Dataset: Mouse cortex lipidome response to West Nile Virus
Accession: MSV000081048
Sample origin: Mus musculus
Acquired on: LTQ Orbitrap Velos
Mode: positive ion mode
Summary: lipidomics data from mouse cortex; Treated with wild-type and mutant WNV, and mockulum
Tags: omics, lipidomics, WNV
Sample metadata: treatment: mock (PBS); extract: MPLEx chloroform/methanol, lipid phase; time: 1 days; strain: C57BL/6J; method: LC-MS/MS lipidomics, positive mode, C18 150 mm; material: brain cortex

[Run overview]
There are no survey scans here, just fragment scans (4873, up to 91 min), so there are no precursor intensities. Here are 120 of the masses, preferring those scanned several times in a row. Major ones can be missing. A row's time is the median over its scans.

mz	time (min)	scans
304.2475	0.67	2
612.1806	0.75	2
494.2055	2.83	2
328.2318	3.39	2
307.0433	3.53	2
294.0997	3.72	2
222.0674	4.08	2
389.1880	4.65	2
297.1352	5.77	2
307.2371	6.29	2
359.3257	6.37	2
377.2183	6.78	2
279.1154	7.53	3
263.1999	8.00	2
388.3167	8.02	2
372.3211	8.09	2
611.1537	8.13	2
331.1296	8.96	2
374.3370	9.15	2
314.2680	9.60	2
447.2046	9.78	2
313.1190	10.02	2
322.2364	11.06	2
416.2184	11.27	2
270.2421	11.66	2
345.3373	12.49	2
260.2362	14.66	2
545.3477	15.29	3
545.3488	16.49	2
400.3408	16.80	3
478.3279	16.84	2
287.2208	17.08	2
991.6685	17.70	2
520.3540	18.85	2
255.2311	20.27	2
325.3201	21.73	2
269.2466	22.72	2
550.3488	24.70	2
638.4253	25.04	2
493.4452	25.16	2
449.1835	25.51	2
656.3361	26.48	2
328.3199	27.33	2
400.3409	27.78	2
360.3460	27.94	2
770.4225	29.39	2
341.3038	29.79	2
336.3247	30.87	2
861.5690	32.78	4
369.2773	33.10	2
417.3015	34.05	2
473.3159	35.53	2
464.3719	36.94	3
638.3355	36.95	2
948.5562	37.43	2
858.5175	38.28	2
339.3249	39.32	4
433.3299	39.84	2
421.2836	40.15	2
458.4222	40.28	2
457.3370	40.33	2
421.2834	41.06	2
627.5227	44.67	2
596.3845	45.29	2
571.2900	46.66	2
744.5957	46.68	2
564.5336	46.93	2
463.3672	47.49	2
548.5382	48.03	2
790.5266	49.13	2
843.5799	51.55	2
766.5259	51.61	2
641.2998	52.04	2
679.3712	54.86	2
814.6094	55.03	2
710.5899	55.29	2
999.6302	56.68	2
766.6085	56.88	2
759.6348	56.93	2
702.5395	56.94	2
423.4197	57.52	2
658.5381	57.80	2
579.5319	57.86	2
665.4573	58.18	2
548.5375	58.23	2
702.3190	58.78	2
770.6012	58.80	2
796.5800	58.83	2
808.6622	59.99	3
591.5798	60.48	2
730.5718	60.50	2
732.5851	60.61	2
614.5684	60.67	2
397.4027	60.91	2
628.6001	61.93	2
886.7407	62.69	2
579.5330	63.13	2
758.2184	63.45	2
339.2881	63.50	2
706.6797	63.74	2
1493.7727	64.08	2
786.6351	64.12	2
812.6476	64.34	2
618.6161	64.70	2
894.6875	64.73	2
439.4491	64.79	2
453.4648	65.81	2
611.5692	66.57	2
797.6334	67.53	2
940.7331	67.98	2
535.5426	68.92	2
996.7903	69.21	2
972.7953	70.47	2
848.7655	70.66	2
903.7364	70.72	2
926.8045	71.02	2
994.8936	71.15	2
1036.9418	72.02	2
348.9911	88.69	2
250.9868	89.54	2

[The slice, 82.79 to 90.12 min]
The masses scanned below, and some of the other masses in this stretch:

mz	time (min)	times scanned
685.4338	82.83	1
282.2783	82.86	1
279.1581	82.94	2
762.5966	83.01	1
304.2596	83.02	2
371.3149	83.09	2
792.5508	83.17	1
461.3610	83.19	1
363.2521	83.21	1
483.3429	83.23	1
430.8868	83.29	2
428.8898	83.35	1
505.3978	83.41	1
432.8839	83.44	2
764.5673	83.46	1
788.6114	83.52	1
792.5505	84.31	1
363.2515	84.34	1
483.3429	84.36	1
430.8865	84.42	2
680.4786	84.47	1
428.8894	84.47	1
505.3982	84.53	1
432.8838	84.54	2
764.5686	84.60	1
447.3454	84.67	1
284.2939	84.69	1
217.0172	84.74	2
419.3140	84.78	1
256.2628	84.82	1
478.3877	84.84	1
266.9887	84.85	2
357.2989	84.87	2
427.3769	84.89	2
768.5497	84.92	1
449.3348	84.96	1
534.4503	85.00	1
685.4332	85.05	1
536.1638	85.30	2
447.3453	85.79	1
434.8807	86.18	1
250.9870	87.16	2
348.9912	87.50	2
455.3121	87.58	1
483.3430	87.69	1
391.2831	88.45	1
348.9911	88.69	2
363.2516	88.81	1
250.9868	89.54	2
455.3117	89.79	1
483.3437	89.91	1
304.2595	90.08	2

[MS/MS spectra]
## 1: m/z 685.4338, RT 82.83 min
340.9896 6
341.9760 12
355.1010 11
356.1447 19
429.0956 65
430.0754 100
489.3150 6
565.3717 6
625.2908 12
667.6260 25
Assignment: Composition C42H63NaO4P+; not identified further. Another ion of the same compound would help confirm this.

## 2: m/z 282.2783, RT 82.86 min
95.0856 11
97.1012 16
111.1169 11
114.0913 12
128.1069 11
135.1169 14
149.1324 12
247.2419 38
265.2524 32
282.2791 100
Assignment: Tentatively the lipid FA 18:1 amide (C18H35NO, [M+H]+). Confidence 0.51.
Fragment ions: 282.2791 C18H36NO+ precursor; 265.2524 C18H33O+ (loss of NH3); 247.2419 C18H31+ (loss of H2O + NH3); 149.1324 C11H17+; 135.1169 C10H15+; 128.1069 C7H14NO+; 114.0913 C6H12NO+; 111.1169 C8H15+; 97.1012 C7H13+; 95.0856 C7H11+

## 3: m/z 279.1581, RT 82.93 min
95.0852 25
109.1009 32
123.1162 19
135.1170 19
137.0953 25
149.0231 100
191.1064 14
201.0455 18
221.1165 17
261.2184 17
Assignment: C16H23O4+; most likely C16H22O4 as [M+H]+. No structure assigned. Confidence 0.92. Class: Benzene and substituted derivatives.
Ranked candidates for C16H22O4 [M+H]+: Dibutyl phthalate, CCCCOC(=O)c1ccccc1C(=O)OCCCC (0.26); Diisobutyl phthalate, CC(C)COC(=O)c1ccccc1C(=O)OCC(C)C (0.04); Dibutyl terephthalate, CCCCOC(=O)c1ccc(C(=O)OCCCC)cc1 (0.03); something else (0.67)
Fragment ions: 221.1165 C13H17O3+ (loss of C3H6O); 191.1064 C12H15O2+ (loss of C4H8O2); 149.0231 C8H5O3+; 137.0953 C9H13O+; 135.1170 C10H15+; 123.1162 C9H15+; 109.1009 C8H13+; 95.0852 C7H11+

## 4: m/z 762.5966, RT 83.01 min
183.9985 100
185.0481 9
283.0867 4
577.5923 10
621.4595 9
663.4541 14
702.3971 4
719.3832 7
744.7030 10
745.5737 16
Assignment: Tentative composition C42H85NO8P+. A better scan would help confirm this.

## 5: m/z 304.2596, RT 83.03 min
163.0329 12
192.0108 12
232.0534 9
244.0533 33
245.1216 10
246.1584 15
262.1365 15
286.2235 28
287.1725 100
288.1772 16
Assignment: Composition C18H35NNaO+; not identified further. Another ion of the same compound would help confirm this. Much of the strong signal is not assigned to this ion.

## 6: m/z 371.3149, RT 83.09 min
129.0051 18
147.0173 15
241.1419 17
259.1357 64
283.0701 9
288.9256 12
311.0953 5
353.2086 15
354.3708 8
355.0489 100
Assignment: Composition C22H43O4+; not identified further. A better scan would help confirm this. Much of the strong signal is not assigned to this ion.

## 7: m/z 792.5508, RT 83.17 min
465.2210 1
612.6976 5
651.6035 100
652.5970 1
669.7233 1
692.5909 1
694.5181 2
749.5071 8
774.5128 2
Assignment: Composition C45H79NO8P+; not identified further. A better scan would help confirm this. Much of the strong signal is not assigned to this ion.

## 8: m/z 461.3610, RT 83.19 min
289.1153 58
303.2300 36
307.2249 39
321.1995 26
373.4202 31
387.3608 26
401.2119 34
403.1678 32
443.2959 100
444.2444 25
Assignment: Tentative composition C29H49O4+. Much of the strong signal is not assigned to this ion.

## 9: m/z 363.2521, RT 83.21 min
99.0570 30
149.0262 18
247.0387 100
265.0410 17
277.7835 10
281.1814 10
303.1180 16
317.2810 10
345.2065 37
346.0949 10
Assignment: Composition C22H35O4+; not identified further. A better scan would help confirm this. Much of the strong signal is not assigned to this ion.

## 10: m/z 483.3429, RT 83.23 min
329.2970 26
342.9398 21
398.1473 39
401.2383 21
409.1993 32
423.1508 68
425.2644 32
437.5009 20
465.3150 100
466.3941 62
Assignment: Tentative composition C29H48NaO4+. A better scan would help confirm this.

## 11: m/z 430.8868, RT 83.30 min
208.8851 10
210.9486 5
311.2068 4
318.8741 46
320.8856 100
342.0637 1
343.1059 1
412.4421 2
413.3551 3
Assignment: Formula candidates: C8H9BrNaO12S+ 0.72. Top candidate: [M+Na]+ of C8H9BrO12S. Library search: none.

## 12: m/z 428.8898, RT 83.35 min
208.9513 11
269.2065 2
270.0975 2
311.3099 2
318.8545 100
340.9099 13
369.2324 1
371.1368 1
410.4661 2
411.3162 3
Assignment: Composition C9H16Cl6O4P+; not identified further. A better scan would help confirm this.

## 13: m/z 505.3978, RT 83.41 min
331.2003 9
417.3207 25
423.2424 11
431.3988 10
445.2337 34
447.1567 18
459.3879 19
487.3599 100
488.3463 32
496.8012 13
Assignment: Tentative composition C30H53N2O4+. A better scan would help confirm this. Much of the strong signal is not assigned to this ion.

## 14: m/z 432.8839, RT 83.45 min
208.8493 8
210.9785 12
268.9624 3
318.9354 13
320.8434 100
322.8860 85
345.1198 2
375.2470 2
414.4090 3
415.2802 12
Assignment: Reads as inorganic or metal-containing ion. A better scan would help confirm this. Confidence 0.78.

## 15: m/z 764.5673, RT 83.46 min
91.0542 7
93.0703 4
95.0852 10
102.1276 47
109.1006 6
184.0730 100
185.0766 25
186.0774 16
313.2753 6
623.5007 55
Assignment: Small ions: 109.1006 C8H13+, 102.1276 C6H16N+, 95.0852 C7H11+, 91.0542 C7H7+. No confident formula. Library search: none.

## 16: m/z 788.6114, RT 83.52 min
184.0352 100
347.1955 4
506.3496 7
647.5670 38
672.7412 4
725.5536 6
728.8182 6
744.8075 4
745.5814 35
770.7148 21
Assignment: Tentative composition C44H87NO8P+. A better scan would help confirm this.

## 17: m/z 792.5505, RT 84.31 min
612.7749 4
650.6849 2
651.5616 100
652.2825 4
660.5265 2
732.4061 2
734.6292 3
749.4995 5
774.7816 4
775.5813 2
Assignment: Composition C45H79NO8P+; not identified further. Confidence 0.96. Class: Glycerophospholipids. A better scan would help confirm this.

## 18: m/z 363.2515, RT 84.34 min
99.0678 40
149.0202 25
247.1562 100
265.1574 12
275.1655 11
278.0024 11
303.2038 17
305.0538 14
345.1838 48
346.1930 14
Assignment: Tentative composition C22H35O4+. Much of the strong signal is not assigned to this ion.

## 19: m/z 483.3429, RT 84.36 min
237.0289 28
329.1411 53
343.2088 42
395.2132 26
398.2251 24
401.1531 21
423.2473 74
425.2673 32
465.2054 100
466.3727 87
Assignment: Tentative composition C29H48NaO4+. Another ion of the same compound would help confirm this.

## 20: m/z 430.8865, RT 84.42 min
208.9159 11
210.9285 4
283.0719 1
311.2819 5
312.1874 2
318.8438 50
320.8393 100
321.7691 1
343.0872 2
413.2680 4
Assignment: Reads as inorganic or metal-containing ion. Confidence 0.80.

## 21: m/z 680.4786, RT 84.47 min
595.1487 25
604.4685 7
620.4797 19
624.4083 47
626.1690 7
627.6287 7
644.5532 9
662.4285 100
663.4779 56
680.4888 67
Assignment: Tentative composition C42H67NO4P+. Another ion of the same compound would help confirm this.

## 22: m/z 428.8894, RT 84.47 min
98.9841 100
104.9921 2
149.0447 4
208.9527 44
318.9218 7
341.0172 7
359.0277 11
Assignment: Likely Tris(1,3-dichloro-2-propyl) phosphate, O=P(OC(CCl)CCl)(OC(CCl)CCl)OC(CCl)CCl or a close isomer (C9H15Cl6O4P, [M+H]+). Confidence 0.77. Class: Organic phosphoric acids and derivatives.
Ranked candidates for C9H15Cl6O4P [M+H]+: Tris(1,3-dichloro-2-propyl) phosphate, O=P(OC(CCl)CCl)(OC(CCl)CCl)OC(CCl)CCl (0.49); something else (0.51)
Fragment ions: 208.9527 C3H8Cl2O4P+

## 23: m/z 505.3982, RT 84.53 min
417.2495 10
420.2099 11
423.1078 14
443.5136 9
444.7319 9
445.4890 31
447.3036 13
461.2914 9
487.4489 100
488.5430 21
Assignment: Tentative composition C30H53N2O4+. A better scan would help confirm this. Much of the strong signal is not assigned to this ion.

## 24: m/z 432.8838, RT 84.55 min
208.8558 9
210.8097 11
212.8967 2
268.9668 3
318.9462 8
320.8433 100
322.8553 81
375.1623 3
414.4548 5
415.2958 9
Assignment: Reads as inorganic or metal-containing ion. Confidence 0.80.

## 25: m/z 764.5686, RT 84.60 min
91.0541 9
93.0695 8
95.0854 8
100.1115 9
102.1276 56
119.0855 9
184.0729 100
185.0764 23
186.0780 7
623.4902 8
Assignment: Small ions: 119.0855 C9H11+, 102.1276 C6H16N+, 100.1115 C6H14N+, 95.0854 C7H11+, 93.0695 C7H9+, 91.0541 C7H7+. No confident formula. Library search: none.

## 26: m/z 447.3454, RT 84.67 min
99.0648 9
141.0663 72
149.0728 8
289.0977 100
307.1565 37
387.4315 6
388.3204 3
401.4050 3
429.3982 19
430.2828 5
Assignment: Tentative composition C28H47O4+. A better scan would help confirm this. Much of the strong signal is not assigned to this ion.

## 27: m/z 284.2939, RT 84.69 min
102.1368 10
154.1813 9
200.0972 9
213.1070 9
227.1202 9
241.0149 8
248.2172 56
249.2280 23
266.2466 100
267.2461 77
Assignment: Tentative composition C18H38NO+. Much of the strong signal is not assigned to this ion.

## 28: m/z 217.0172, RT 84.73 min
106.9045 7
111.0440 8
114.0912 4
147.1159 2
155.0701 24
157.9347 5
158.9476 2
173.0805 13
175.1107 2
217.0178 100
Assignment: Small ions: 111.0440 C6H7O2+. No confident formula. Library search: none.

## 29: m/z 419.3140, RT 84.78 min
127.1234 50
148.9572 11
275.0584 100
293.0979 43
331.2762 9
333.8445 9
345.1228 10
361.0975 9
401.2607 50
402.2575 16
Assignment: Composition C26H43O4+; not identified further. A better scan would help confirm this. Much of the strong signal is not assigned to this ion.

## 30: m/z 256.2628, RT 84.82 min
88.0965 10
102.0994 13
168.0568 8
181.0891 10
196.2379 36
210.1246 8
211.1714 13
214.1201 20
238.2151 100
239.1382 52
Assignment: Tentative composition C16H34NO+. Much of the strong signal is not assigned to this ion.

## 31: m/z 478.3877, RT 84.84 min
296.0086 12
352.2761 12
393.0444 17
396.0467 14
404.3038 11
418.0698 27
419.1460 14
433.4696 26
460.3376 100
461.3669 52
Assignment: Tentative composition C29H52NO4+. A better scan would help confirm this.

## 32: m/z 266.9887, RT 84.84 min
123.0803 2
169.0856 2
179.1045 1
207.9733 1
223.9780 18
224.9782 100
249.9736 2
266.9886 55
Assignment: Reads as inorganic or metal-containing ion. Confidence 0.80.

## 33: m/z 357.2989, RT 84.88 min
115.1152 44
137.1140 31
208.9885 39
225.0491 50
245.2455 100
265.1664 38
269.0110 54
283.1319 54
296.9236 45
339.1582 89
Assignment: Composition C21H41O4+; not identified further. A better scan would help confirm this. Much of the strong signal is not assigned to this ion.

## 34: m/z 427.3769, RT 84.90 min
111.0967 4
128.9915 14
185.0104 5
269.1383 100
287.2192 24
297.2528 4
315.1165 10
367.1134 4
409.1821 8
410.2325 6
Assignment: Composition C26H51O4+; not identified further. A better scan would help confirm this. Much of the strong signal is not assigned to this ion.

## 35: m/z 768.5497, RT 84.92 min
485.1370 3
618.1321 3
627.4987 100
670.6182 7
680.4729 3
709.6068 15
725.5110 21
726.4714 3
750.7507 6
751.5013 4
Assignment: Tentative composition C43H79NO8P+. A better scan would help confirm this. Confidence 0.72.
Fragment ions: 725.5110 C41H74O8P+ (loss of C2H5N); 627.4987 C40H67O5+

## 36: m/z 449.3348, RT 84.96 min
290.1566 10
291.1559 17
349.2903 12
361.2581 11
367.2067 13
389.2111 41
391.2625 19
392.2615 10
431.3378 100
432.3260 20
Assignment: Tentative composition C26H45N2O4+. A better scan would help confirm this.

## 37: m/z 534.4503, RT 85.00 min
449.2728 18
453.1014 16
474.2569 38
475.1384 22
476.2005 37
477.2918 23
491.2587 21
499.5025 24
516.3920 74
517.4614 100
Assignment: Tentative composition C33H60NO4+. A better scan would help confirm this. Much of the strong signal is not assigned to this ion.

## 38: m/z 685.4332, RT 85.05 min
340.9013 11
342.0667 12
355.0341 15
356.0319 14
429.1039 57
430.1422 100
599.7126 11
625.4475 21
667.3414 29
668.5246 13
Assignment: Composition C42H63NaO4P+; not identified further. Another ion of the same compound would help confirm this.

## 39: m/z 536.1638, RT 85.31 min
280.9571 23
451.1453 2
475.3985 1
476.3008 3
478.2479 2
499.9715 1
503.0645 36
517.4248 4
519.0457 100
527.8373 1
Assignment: Reads as siloxane background ion. A better scan would help confirm this. Confidence 0.93.

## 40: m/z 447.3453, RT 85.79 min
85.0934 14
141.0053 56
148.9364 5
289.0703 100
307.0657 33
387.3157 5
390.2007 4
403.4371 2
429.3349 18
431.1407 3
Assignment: Tentative composition C28H47O4+. Much of the strong signal is not assigned to this ion.

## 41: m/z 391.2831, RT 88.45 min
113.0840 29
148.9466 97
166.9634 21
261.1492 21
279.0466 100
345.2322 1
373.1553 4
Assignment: Tentative composition C24H39O4+. Much of the strong signal is not assigned to this ion.

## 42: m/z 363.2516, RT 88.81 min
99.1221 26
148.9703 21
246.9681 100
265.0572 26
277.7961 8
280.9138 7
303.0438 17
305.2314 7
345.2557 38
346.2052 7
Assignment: Tentative composition C22H35O4+. A better scan would help confirm this. Much of the strong signal is not assigned to this ion.

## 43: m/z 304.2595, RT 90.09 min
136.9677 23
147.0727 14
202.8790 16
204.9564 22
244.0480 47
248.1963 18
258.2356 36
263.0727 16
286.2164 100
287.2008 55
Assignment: Tentative composition C18H35NNaO+. Another ion of the same compound would help confirm this. Much of the strong signal is not assigned to this ion.

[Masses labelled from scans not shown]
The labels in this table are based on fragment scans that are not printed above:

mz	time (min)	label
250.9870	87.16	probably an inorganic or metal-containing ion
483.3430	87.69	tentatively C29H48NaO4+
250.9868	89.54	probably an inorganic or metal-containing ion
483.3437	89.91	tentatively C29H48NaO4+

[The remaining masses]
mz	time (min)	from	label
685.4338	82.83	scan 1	probably C42H63NaO4P+
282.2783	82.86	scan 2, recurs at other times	tentatively FA 18:1 amide, C18H35NO [M+H]+, usually a lab contaminant (perhaps background, or a peak's tail)
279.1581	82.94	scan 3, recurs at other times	probably C16H22O4 [M+H]+ (perhaps background, or a peak's tail)
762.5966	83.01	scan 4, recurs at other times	tentatively C42H85NO8P+ (perhaps background, or a peak's tail)
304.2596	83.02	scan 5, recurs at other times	probably C18H35NNaO+ (the spectrum may be mixed) (perhaps background, or a peak's tail)
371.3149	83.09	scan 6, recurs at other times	probably C22H43O4+ (the spectrum may be mixed) (perhaps background, or a peak's tail)
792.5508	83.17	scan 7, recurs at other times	probably C45H79NO8P+ (the spectrum may be mixed) (perhaps background, or a peak's tail)
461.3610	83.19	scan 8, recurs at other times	tentatively C29H49O4+ (the spectrum may be mixed) (perhaps background, or a peak's tail)
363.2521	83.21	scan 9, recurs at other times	probably C22H35O4+ (the spectrum may be mixed) (perhaps background, or a peak's tail)
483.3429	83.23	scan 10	tentatively C29H48NaO4+
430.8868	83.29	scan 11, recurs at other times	unlabelled (perhaps background, or a peak's tail)
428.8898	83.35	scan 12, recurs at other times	probably C9H16Cl6O4P+ (perhaps background, or a peak's tail)
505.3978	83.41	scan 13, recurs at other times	tentatively C30H53N2O4+ (the spectrum may be mixed) (perhaps background, or a peak's tail)
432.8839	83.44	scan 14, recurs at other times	probably an inorganic or metal-containing ion (perhaps background, or a peak's tail)
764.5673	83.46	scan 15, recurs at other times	unlabelled (perhaps background, or a peak's tail)
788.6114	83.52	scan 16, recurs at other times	tentatively C44H87NO8P+ (perhaps background, or a peak's tail)
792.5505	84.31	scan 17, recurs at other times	probably C45H79NO8P+ (perhaps background, or a peak's tail)
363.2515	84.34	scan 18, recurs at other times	tentatively C22H35O4+ (the spectrum may be mixed) (perhaps background, or a peak's tail)
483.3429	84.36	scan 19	tentatively C29H48NaO4+
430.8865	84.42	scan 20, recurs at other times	probably an inorganic or metal-containing ion (perhaps background, or a peak's tail)
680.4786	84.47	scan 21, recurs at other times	tentatively C42H67NO4P+ (perhaps background, or a peak's tail)
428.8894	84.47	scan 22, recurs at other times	likely Tris(1,3-dichloro-2-propyl) phosphate or an isomer, C9H15Cl6O4P [M+H]+, usually a lab contaminant (perhaps background, or a peak's tail)
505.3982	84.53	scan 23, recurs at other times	tentatively C30H53N2O4+ (the spectrum may be mixed) (perhaps background, or a peak's tail)
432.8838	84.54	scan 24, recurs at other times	probably an inorganic or metal-containing ion (perhaps background, or a peak's tail)
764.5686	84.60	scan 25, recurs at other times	unlabelled (perhaps background, or a peak's tail)
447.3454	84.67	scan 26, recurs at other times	tentatively C28H47O4+ (the spectrum may be mixed) (perhaps background, or a peak's tail)
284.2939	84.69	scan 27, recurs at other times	tentatively C18H38NO+ (the spectrum may be mixed) (perhaps background, or a peak's tail)
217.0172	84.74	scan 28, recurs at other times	unlabelled (perhaps background, or a peak's tail)
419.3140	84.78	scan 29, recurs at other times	probably C26H43O4+ (the spectrum may be mixed) (perhaps background, or a peak's tail)
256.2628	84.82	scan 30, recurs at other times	tentatively C16H34NO+ (the spectrum may be mixed) (perhaps background, or a peak's tail)
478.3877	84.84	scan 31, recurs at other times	tentatively C29H52NO4+ (perhaps background, or a peak's tail)
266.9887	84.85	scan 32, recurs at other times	probably an inorganic or metal-containing ion (perhaps background, or a peak's tail)
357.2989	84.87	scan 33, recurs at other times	probably C21H41O4+ (the spectrum may be mixed) (perhaps background, or a peak's tail)
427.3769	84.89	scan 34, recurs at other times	probably C26H51O4+ (the spectrum may be mixed) (perhaps background, or a peak's tail)
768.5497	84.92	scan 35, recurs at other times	tentatively C43H79NO8P+ (perhaps background, or a peak's tail)
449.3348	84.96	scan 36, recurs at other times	tentatively C26H45N2O4+ (perhaps background, or a peak's tail)
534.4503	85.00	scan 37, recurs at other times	tentatively C33H60NO4+ (the spectrum may be mixed) (perhaps background, or a peak's tail)
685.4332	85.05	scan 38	probably C42H63NaO4P+
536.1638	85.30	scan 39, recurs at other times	probably a siloxane background ion (perhaps background, or a peak's tail)
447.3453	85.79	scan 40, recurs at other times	tentatively C28H47O4+ (the spectrum may be mixed) (perhaps background, or a peak's tail)
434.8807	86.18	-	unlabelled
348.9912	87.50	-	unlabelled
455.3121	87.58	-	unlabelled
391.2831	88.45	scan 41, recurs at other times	tentatively C24H39O4+ (the spectrum may be mixed) (perhaps background, or a peak's tail)
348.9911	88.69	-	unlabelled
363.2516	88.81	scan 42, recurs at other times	tentatively C22H35O4+ (the spectrum may be mixed) (perhaps background, or a peak's tail)
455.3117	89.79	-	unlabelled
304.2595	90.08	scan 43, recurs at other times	tentatively C18H35NNaO+ (the spectrum may be mixed) (perhaps background, or a peak's tail)